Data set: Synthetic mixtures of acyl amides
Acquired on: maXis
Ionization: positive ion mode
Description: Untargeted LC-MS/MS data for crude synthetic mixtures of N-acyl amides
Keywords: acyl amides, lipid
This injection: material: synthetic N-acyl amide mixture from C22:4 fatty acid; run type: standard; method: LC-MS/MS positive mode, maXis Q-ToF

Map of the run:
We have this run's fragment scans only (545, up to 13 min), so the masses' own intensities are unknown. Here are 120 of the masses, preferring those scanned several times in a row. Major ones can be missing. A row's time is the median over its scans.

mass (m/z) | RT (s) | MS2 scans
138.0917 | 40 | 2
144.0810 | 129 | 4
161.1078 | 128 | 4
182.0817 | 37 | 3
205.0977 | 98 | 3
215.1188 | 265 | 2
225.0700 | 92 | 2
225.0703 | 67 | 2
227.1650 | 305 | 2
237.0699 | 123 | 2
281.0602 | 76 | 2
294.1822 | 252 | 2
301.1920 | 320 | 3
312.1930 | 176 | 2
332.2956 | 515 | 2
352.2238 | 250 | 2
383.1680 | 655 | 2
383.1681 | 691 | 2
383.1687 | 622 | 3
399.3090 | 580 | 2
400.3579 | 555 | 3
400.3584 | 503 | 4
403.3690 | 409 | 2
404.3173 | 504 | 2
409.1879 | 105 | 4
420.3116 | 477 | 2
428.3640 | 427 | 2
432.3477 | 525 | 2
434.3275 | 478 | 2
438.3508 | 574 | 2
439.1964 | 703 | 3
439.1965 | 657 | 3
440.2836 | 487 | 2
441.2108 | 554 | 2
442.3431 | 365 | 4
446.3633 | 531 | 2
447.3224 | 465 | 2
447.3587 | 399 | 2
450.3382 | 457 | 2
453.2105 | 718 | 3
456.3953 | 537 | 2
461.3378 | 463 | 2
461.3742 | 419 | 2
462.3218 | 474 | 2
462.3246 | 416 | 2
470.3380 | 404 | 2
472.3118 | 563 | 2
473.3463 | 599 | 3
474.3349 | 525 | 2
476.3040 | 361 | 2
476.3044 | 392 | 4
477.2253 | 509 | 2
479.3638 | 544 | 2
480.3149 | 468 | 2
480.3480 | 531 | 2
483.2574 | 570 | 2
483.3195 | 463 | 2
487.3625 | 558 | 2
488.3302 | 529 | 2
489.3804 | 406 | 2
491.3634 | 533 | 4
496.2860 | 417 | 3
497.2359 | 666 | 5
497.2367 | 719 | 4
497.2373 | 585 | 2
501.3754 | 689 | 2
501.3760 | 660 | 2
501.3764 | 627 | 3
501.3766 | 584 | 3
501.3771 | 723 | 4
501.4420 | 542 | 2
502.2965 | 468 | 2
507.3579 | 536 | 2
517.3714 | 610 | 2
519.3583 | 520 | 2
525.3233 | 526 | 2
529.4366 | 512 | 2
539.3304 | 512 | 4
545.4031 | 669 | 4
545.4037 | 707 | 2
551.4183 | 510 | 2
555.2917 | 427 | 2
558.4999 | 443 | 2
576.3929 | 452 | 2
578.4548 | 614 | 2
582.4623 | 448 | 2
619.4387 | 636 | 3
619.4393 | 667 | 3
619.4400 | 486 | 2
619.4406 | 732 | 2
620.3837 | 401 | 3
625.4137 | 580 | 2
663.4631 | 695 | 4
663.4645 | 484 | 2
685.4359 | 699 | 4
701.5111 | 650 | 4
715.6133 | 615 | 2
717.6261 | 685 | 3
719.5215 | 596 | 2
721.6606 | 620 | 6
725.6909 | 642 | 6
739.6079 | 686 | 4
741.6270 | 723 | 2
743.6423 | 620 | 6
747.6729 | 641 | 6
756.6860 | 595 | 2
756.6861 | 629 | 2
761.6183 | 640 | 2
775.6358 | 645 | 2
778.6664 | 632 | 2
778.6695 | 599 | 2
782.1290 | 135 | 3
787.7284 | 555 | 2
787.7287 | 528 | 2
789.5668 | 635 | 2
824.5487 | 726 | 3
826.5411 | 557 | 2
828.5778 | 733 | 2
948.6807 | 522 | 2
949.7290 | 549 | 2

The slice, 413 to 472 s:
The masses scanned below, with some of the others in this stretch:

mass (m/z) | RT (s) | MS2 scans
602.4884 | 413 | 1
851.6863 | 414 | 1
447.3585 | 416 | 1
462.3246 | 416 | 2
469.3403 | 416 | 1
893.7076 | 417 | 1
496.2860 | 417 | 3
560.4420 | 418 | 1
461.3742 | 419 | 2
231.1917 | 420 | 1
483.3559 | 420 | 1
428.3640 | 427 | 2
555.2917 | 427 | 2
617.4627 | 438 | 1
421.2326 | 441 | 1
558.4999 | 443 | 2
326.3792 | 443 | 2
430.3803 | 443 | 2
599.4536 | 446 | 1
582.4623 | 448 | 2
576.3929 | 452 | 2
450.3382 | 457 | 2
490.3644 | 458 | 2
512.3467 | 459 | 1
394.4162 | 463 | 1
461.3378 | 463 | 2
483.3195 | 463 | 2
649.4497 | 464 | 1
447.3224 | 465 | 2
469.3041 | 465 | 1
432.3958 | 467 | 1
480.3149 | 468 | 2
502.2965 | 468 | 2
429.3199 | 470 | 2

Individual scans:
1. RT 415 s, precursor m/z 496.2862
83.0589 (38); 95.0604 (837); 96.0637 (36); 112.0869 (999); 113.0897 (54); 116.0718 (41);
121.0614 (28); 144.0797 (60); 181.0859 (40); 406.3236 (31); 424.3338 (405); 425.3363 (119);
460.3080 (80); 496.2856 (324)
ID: Low-mass fragments fit 112.0869 C5H10N3+, 95.0604 C5H7N2+. No confident formula. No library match.

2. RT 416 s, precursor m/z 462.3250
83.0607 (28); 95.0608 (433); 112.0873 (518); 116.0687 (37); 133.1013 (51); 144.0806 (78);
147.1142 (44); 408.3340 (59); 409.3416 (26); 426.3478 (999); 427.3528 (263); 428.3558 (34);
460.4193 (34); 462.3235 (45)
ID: Neutral losses: HCl to 426.3478. Low-mass fragments fit 144.0806 C10H10N+, 133.1013 C10H13+, 112.0873 C5H10N3+, 95.0608 C5H7N2+. No confident formula. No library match.

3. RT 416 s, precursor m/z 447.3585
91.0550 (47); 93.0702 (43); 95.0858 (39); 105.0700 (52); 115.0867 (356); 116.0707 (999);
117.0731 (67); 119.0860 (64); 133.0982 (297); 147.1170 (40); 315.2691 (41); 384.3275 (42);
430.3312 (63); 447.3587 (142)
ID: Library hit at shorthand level: FA 22:4 amide of ornithine | C27H46N2O3 | [M+H]+.
Peak assignments: m/z 447.3587 C27H47N2O3+ (precursor); m/z 430.3312 C27H44NO3+ (loss of NH3); m/z 384.3275 C26H42NO+ (loss of CH5NO2); m/z 315.2691 C22H35O+; m/z 147.1170 C11H15+; m/z 133.0982 C5H13N2O2+; m/z 119.0860 C9H11+; m/z 116.0707 C5H10NO2+; m/z 115.0867 C5H11N2O+; m/z 105.0700 C8H9+; m/z 95.0858 C7H11+; m/z 93.0702 C7H9+; m/z 91.0550 C7H7+

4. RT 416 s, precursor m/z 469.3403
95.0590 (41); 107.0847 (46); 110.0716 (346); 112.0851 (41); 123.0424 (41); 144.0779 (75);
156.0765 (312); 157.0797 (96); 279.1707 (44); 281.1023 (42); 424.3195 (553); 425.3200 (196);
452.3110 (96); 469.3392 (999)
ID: Appears at about the same time as scan 3, and the two masses fit one molecule, C27H46N2O3, as [M+H]+ there and [M+Na]+ here. That would make the ion C27H46N2NaO3+.
Peak assignments: m/z 469.3392 C27H46N2NaO3+ (precursor); m/z 424.3195 C26H43NNaO2+ (loss of CH3NO); m/z 279.1707 C15H23N2O3+; m/z 144.0779 C8H11NNa+; m/z 123.0424 C5H8NaO2+; m/z 95.0590 C3H8N2Na+

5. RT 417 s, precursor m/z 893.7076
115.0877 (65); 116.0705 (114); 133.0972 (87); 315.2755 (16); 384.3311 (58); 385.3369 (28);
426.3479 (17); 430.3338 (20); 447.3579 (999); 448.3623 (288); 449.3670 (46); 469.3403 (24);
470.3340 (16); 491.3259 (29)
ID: Comes out with scan 3, and the two masses fit one molecule, C27H46N2O3, as [M+H]+ there and [2M+H]+ here. Without that clue: The ion at 447.3579 would be the monomer if this is a proton-bound dimer. Low-mass fragments fit 133.0972 C5H13N2O2+, 116.0705 C5H10NO2+. No confident formula. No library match.

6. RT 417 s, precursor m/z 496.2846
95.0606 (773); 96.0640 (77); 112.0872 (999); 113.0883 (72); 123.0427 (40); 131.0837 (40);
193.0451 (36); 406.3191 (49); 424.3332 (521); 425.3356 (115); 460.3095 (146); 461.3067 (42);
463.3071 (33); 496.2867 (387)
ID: Neutral losses: HCl to 460.3095. Low-mass fragments fit 112.0872 C5H10N3+, 95.0606 C5H7N2+. No confident formula. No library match.

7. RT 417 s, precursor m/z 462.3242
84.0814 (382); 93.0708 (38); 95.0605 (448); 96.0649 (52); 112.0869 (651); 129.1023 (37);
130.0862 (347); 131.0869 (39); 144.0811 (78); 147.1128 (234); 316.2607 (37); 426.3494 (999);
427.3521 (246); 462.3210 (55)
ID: Low-mass fragments fit 147.1128 C6H15N2O2+, 144.0811 C10H10N+, 112.0869 C5H10N3+, 95.0605 C5H7N2+, 84.0814 C5H10N+. Commonly read as 84.0814 (lysine or pipecolate immonium), though other structures fit. No confident formula. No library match.

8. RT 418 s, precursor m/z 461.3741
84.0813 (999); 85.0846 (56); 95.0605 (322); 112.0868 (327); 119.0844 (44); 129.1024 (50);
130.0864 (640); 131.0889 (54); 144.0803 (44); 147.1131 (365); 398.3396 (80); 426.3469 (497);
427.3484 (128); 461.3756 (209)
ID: FA 22:4 amide of lysine, C28H48N2O3, [M+H]+ (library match).
Peak assignments: m/z 461.3756 C28H49N2O3+ (precursor); m/z 147.1131 C6H15N2O2+; m/z 130.0864 C6H12NO2+; m/z 129.1024 C6H13N2O+; m/z 95.0605 C5H7N2+; m/z 84.0813 C5H10N+

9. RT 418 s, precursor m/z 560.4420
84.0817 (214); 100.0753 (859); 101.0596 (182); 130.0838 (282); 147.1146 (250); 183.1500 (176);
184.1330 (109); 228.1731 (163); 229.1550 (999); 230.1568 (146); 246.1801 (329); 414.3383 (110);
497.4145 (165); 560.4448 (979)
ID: Best ion formula, uncertain: C33H58N3O4+. (p = 0.63).
Peak assignments: m/z 560.4448 C33H58N3O4+ (precursor); m/z 414.3383 C27H44NO2+; m/z 229.1550 C11H21N2O3+; m/z 184.1330 C10H18NO2+; m/z 183.1500 C10H19N2O+; m/z 101.0596 C5H9O2+; m/z 100.0753 C5H10NO+; m/z 84.0817 C5H10N+

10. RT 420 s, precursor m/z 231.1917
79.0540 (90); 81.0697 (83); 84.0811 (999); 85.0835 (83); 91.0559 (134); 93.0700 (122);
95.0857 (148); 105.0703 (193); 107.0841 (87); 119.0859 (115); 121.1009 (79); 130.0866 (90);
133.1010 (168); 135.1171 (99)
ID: No confident formula. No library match.

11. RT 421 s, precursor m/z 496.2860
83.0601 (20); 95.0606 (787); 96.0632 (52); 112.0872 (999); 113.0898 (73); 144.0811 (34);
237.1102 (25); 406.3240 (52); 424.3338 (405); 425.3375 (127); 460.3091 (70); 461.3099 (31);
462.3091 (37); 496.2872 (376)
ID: Low-mass fragments fit 112.0872 C5H10N3+, 95.0606 C5H7N2+. No confident formula. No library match.

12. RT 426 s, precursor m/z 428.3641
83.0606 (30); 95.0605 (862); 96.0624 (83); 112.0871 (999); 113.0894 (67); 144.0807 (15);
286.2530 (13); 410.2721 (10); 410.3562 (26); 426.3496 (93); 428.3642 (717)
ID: Likely formula C27H45N3O ([M+H]+, ion C27H46N3O+). (p = 0.99). Likely class: Fatty Acyls.
Peak assignments: m/z 428.3642 C27H46N3O+ (precursor); m/z 112.0871 C5H10N3+; m/z 95.0605 C5H7N2+

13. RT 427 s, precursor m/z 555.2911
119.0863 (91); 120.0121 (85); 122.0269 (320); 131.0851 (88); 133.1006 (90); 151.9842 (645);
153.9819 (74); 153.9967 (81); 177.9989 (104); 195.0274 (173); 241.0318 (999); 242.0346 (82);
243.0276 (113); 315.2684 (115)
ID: Level 4: C28H46N2O5S2 | [M+H]+.
Peak assignments: m/z 315.2684 C22H35O+; m/z 195.0274 C13H7S+; m/z 177.9989 C5H8NO2S2+; m/z 153.9967 C6H4NO2S+; m/z 151.9842 C3H6NO2S2+; m/z 133.1006 C10H13+; m/z 131.0851 C10H11+; m/z 122.0269 C3H8NO2S+; m/z 120.0121 C3H6NO2S+; m/z 119.0863 C9H11+

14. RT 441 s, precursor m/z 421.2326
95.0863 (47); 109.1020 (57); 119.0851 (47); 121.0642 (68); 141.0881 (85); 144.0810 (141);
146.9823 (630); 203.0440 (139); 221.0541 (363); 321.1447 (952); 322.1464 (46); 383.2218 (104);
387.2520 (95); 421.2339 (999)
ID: Likely formula C18H39O7P ([M+Na]+, ion C18H39NaO7P+). (p = 0.98).
Peak assignments: m/z 421.2339 C18H39NaO7P+ (precursor); m/z 383.2218 C17H36O7P+ (loss of CH3Na); m/z 321.1447 C12H27NaO6P+; m/z 203.0440 C6H13NaO4P+; m/z 146.9823 C2H5NaO4P+; m/z 141.0881 C6H14NaO2+; m/z 121.0642 C8H9O+; m/z 119.0851 C9H11+; m/z 109.1020 C8H13+; m/z 95.0863 C7H11+
Candidates for C18H39O7P [M+Na]+, with the chance of each: Tri(butoxyethyl)phosphate, CCCCOCCOP(=O)(OCCOCCCC)OCCOCCCC (17%); none of these (83%)

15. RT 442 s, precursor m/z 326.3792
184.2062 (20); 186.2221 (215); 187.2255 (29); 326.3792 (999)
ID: [M]+ of C22H48N: Didecyl-dimethylammonium, CCCCCCCCCC[N+](C)(C)CCCCCCCCCC, or an isomer much like it. (p = 0.96). Likely class: Organonitrogen compounds.
Peak assignments: m/z 326.3792 C22H48N+ (precursor); m/z 186.2221 C12H28N+; m/z 184.2062 C12H26N+

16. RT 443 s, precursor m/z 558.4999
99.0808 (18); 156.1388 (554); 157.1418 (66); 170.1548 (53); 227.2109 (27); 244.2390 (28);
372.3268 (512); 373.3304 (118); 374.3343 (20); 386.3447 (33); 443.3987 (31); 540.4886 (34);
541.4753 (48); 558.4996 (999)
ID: Tentative formulas, best first: C35H64N3O2+ 0.88. Top candidate: [M+H]+ of C35H63N3O2. If C35H64N3O2+: peaks explained: 541.4753 C35H61N2O2+, 540.4886 C35H62N3O+, 443.3987 C29H51N2O+, 372.3268 C25H42NO+, 244.2390 C13H30N3O+, 170.1548 C10H20NO+, 156.1388 C9H18NO+. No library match.

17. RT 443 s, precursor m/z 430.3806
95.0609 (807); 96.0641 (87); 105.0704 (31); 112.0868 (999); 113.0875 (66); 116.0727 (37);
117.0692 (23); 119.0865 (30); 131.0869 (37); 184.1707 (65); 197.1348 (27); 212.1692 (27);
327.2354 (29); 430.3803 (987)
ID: Likely formula C27H47N3O ([M+H]+, ion C27H48N3O+). A better scan would help confirm this. (p = 0.78).
Peak assignments: m/z 430.3803 C27H48N3O+ (precursor); m/z 184.1707 C11H22NO+; m/z 112.0868 C5H10N3+; m/z 95.0609 C5H7N2+

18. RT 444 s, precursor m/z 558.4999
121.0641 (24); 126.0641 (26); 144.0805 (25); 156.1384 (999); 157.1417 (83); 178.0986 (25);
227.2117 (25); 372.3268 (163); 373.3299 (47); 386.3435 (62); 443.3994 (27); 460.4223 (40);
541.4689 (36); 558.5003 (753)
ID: Tentative formulas, best first: C35H64N3O2+ 0.55; C33H69NO3P+ 0.09. Top candidate: [M+H]+ of C35H63N3O2. If C35H64N3O2+: peaks explained: 386.3435 C26H44NO+, 372.3268 C25H42NO+, 156.1384 C9H18NO+. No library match.

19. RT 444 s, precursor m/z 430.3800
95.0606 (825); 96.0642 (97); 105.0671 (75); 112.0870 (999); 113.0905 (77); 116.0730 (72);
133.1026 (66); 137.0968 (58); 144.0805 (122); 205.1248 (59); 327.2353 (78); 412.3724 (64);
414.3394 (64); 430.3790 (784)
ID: Likely formula C27H47N3O ([M+H]+, ion C27H48N3O+). A better scan would help confirm this. (p = 0.86).
Peak assignments: m/z 430.3790 C27H48N3O+ (precursor); m/z 144.0805 C10H10N+; m/z 137.0968 C9H13O+; m/z 112.0870 C5H10N3+; m/z 95.0606 C5H7N2+

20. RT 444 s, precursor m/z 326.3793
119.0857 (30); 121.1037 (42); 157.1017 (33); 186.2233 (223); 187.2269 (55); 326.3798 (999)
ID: Best ion formula, uncertain: C22H48N+.

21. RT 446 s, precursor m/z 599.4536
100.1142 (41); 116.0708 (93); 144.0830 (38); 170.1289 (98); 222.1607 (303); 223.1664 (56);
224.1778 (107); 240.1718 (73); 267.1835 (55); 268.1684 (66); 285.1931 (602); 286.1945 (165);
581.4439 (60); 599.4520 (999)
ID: Low-mass fragments fit 170.1289 C8H16N3O+, 116.0708 C5H10NO2+. No confident formula. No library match.

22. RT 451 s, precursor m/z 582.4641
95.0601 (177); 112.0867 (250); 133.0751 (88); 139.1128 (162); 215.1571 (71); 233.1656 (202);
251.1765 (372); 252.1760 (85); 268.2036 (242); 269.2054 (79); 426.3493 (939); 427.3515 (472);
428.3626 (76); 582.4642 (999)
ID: Low-mass fragments fit 139.1128 C9H15O+, 112.0867 C5H10N3+, 95.0601 C5H7N2+. No confident formula. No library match.

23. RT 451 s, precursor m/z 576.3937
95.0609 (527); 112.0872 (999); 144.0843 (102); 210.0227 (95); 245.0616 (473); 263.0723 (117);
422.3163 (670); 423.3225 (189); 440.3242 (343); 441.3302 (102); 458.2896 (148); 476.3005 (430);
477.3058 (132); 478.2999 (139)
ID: Low-mass fragments fit 112.0872 C5H10N3+, 95.0609 C5H7N2+. No confident formula. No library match.

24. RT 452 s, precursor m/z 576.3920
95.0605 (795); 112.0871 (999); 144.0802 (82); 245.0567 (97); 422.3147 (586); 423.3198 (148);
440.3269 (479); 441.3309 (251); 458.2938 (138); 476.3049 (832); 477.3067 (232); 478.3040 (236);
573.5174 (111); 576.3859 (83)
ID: Low-mass fragments fit 112.0871 C5H10N3+, 95.0605 C5H7N2+. No confident formula. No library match.

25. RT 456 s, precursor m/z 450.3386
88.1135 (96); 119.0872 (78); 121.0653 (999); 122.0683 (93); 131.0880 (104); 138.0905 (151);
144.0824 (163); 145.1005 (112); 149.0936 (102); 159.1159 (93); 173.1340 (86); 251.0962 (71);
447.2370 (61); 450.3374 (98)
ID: Best ion formula, uncertain: C30H44NO2+. (p = 0.81).
Peak assignments: m/z 450.3374 C30H44NO2+ (precursor); m/z 121.0653 C8H9O+

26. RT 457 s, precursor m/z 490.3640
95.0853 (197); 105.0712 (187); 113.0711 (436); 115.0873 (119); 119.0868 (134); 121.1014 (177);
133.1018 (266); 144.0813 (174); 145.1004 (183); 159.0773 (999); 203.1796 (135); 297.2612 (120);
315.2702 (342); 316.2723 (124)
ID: C28H47N3O4, seen as [M+H]+: FA 22:4 amide of citrulline.
Peak assignments: m/z 315.2702 C22H35O+; m/z 203.1796 C15H23+; m/z 159.0773 C6H11N2O3+; m/z 133.1018 C10H13+; m/z 121.1014 C9H13+; m/z 119.0868 C9H11+; m/z 115.0873 C5H11N2O+; m/z 113.0711 C5H9N2O+; m/z 95.0853 C7H11+

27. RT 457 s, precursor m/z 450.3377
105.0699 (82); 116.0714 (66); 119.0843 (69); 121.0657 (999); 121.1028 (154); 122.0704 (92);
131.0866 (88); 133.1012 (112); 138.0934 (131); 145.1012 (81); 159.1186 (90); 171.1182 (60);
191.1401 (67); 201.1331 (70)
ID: Ion formula C30H44NO2+; adduct and structure open. (p = 0.99).
Peak assignments: m/z 145.1012 C11H13+; m/z 133.1012 C10H13+; m/z 131.0866 C10H11+; m/z 121.0657 C8H9O+; m/z 116.0714 C5H10NO2+; m/z 105.0699 C8H9+

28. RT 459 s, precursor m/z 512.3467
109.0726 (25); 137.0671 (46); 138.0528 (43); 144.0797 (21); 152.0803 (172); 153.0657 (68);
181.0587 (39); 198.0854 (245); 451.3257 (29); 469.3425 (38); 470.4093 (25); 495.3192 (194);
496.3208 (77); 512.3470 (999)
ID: Elutes with scan 26, and together they fit one molecule, C28H47N3O4, as [M+H]+ there and [M+Na]+ here. That would make the ion C28H47N3NaO4+.
Peak assignments: m/z 512.3470 C28H47N3NaO4+ (precursor); m/z 495.3192 C28H44N2NaO4+ (loss of NH3); m/z 469.3425 C27H46N2NaO3+ (loss of HNCO); m/z 198.0854 C6H13N3NaO3+; m/z 181.0587 C6H10N2NaO3+; m/z 153.0657 C7H9N2O2+; m/z 152.0803 C5H11N3NaO+; m/z 138.0528 C5H9NNaO2+

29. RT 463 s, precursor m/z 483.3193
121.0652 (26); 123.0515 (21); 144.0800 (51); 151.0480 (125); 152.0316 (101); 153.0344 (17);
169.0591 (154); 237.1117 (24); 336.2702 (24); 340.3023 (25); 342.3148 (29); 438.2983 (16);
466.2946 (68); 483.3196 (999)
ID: A weak lead: FA 22:4 amide of glutamine, C27H44N2O4, [M+Na]+. (p = 0.56).
Peak assignments: m/z 483.3196 C27H44N2NaO4+ (precursor); m/z 466.2946 C27H41NNaO4+ (loss of NH3); m/z 438.2983 C26H41NNaO3+ (loss of CH3NO); m/z 336.2702 C24H34N+; m/z 237.1117 C13H17O4+; m/z 169.0591 C5H10N2NaO3+; m/z 152.0316 C5H7NNaO3+; m/z 151.0480 C5H8N2NaO2+; m/z 121.0652 C8H9O+

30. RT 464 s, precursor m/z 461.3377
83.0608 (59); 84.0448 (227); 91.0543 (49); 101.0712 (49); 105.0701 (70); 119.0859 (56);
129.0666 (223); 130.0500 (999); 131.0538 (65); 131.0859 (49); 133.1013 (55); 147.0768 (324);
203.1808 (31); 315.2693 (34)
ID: Appears at about the same time as scan 29, and together they fit one molecule, C27H44N2O4, as [M+Na]+ there and [M+H]+ here. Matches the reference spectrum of FA 22:4 amide of glutamine: C27H44N2O4, ion [M+H]+.
Peak assignments: m/z 315.2693 C22H35O+; m/z 203.1808 C15H23+; m/z 147.0768 C5H11N2O3+; m/z 133.1013 C10H13+; m/z 131.0859 C10H11+; m/z 130.0500 C5H8NO3+; m/z 129.0666 C5H9N2O2+; m/z 119.0859 C9H11+; m/z 105.0701 C8H9+; m/z 101.0712 C4H9N2O+; m/z 91.0543 C7H7+; m/z 84.0448 C4H6NO+; m/z 83.0608 C4H7N2+

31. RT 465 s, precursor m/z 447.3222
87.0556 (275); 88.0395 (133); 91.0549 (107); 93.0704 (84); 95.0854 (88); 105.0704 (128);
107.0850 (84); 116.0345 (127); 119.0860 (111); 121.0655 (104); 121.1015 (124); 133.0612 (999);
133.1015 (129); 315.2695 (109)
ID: C26H42N2O4, seen as [M+H]+: FA 22:4 amide of asparagine. The chain is known only by its carbons and double bonds.
Peak assignments: m/z 315.2695 C22H35O+; m/z 133.1015 C10H13+; m/z 133.0612 C4H9N2O3+; m/z 121.1015 C9H13+; m/z 121.0655 C8H9O+; m/z 119.0860 C9H11+; m/z 116.0345 C4H6NO3+; m/z 107.0850 C8H11+; m/z 105.0704 C8H9+; m/z 95.0854 C7H11+; m/z 93.0704 C7H9+; m/z 91.0549 C7H7+; m/z 88.0395 C3H6NO2+; m/z 87.0556 C3H7N2O+

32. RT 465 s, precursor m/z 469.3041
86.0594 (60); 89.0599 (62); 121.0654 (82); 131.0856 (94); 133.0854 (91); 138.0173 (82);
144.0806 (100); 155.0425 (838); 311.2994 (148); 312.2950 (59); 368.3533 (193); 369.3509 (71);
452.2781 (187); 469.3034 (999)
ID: Elutes with scan 31, and together they fit one molecule, C26H42N2O4, as [M+H]+ there and [M+Na]+ here. The ion is then C26H42N2NaO4+.
Peak assignments: m/z 469.3034 C26H42N2NaO4+ (precursor); m/z 452.2781 C26H39NNaO4+ (loss of NH3); m/z 155.0425 C4H8N2NaO3+; m/z 144.0806 C10H10N+; m/z 138.0173 C4H5NNaO3+; m/z 131.0856 C10H11+; m/z 121.0654 C8H9O+; m/z 86.0594 C4H8NO+

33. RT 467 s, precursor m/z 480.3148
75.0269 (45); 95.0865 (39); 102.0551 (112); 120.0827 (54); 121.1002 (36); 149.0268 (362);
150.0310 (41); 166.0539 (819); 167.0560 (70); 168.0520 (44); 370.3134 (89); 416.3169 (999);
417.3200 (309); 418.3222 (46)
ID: Likely formula C27H45NO4S ([M+H]+, ion C27H46NO4S+). (p = 0.99).
Peak assignments: m/z 416.3169 C26H42NO3+ (loss of CH4OS); m/z 166.0539 C5H12NO3S+; m/z 149.0268 C5H9O3S+; m/z 102.0551 C4H8NO2+; m/z 75.0269 C3H7S+

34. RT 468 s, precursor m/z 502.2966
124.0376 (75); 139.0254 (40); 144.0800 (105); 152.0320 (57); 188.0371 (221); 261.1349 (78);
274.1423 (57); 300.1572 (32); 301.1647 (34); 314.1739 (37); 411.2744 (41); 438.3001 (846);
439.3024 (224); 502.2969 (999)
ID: Elutes with scan 33, and together they fit one molecule, C27H45NO4S, as [M+H]+ there and [M+Na]+ here. So this ion is probably C27H45NNaO4S+.
Peak assignments: m/z 502.2969 C27H45NNaO4S+ (precursor); m/z 438.3001 C26H41NNaO3+ (loss of CH4OS); m/z 411.2744 C27H39OS+; m/z 314.1739 C17H25NNaO3+; m/z 274.1423 C14H21NNaO3+; m/z 188.0371 C7H10NO3S+; m/z 152.0320 C5H7NNaO3+; m/z 124.0376 C4H7NNaO2+

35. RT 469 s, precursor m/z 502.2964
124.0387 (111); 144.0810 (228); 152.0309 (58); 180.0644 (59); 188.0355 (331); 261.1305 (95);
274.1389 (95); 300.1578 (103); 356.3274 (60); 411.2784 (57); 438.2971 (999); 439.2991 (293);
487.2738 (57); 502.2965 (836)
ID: Appears at about the same time as scan 33, and the two masses fit one molecule, C27H45NO4S, as [M+H]+ there and [M+Na]+ here. That would make the ion C27H45NNaO4S+.
Peak assignments: m/z 502.2965 C27H45NNaO4S+ (precursor); m/z 438.2971 C26H41NNaO3+ (loss of CH4OS); m/z 300.1578 C16H23NNaO3+; m/z 261.1305 C16H21OS+; m/z 180.0644 C7H11NNaO3+; m/z 144.0810 C10H10N+; m/z 124.0387 C6H6NO2+

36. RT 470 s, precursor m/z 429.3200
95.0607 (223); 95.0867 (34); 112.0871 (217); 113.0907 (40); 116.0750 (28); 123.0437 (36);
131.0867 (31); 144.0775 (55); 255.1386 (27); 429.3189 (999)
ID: Best ion formula, uncertain: C27H42NO3+. The selected precursor is its M+1 isotope peak.

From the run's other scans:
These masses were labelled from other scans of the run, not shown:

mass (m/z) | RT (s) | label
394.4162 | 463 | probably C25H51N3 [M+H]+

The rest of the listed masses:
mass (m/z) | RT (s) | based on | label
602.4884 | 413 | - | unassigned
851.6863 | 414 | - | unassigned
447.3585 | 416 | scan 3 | putatively FA 22:4 amide of ornithine, C27H46N2O3 [M+H]+
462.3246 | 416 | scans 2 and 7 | unassigned
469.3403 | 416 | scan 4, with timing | probably [M+Na]+ of the molecule that gives 447.3585 (putatively FA 22:4 amide of ornithine)
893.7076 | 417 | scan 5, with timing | probably [2M+H]+ of the molecule that gives 447.3585 (putatively FA 22:4 amide of ornithine)
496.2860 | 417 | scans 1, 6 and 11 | unassigned
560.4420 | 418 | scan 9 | tentatively C33H58N3O4+
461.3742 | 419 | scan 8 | putatively FA 22:4 amide of lysine, C28H48N2O3 [M+H]+
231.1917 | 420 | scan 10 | unassigned
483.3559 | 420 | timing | probably [M+Na]+ of the molecule that gives 461.3742 (putatively FA 22:4 amide of lysine)
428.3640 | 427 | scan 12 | probably C27H45N3O [M+H]+
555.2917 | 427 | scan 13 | probably C28H46N2O5S2 [M+H]+
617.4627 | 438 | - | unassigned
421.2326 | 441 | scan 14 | probably C18H39O7P [M+Na]+
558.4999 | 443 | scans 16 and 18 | unassigned
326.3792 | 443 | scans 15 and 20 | Didecyl-dimethylammonium or an isomer, C22H48N [M]+, usually a lab contaminant
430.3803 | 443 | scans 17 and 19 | probably C27H47N3O [M+H]+
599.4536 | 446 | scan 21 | unassigned
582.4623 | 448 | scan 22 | unassigned
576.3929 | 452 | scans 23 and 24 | unassigned
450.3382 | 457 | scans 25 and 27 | tentatively C30H44NO2+
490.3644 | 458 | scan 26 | putatively FA 22:4 amide of citrulline, C28H47N3O4 [M+H]+
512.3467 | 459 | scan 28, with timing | probably [M+Na]+ of the molecule that gives 490.3644 (putatively FA 22:4 amide of citrulline)
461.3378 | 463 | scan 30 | putatively FA 22:4 amide of glutamine, C27H44N2O4 [M+H]+
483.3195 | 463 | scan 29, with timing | probably [M+Na]+ of the molecule that gives 461.3378 (putatively FA 22:4 amide of glutamine)
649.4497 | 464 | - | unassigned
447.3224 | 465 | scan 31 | putatively FA 22:4 amide of asparagine, C26H42N2O4 [M+H]+
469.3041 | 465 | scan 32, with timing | probably [M+Na]+ of the molecule that gives 447.3224 (putatively FA 22:4 amide of asparagine)
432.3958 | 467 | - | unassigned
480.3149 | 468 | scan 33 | probably C27H45NO4S [M+H]+
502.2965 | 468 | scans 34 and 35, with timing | probably [M+Na]+ of the molecule that gives 480.3149 (C27H45NO4S)
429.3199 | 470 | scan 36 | perhaps an isotope peak of C27H42NO3+

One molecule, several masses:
- At 416 s, 3 masses probably come from one molecule, putatively FA 22:4 amide of ornithine (C27H46N2O3): 447.3585 [M+H]+, 469.3403 [M+Na]+ and 893.7076 [2M+H]+.
- At 419 s, 2 masses probably come from one molecule, putatively FA 22:4 amide of lysine (C28H48N2O3): 461.3742 [M+H]+ and 483.3559 [M+Na]+.
- At 458 s, 2 masses probably come from one molecule, putatively FA 22:4 amide of citrulline (C28H47N3O4): 490.3644 [M+H]+ and 512.3467 [M+Na]+.
- At 463 s, 2 masses probably come from one molecule, putatively FA 22:4 amide of glutamine (C27H44N2O4): 461.3378 [M+H]+ and 483.3195 [M+Na]+.
- At 465 s, 2 masses probably come from one molecule, putatively FA 22:4 amide of asparagine (C26H42N2O4): 447.3224 [M+H]+ and 469.3041 [M+Na]+.
- At 468 s, 2 masses probably come from one molecule, C27H45NO4S: 480.3149 [M+H]+ and 502.2965 [M+Na]+.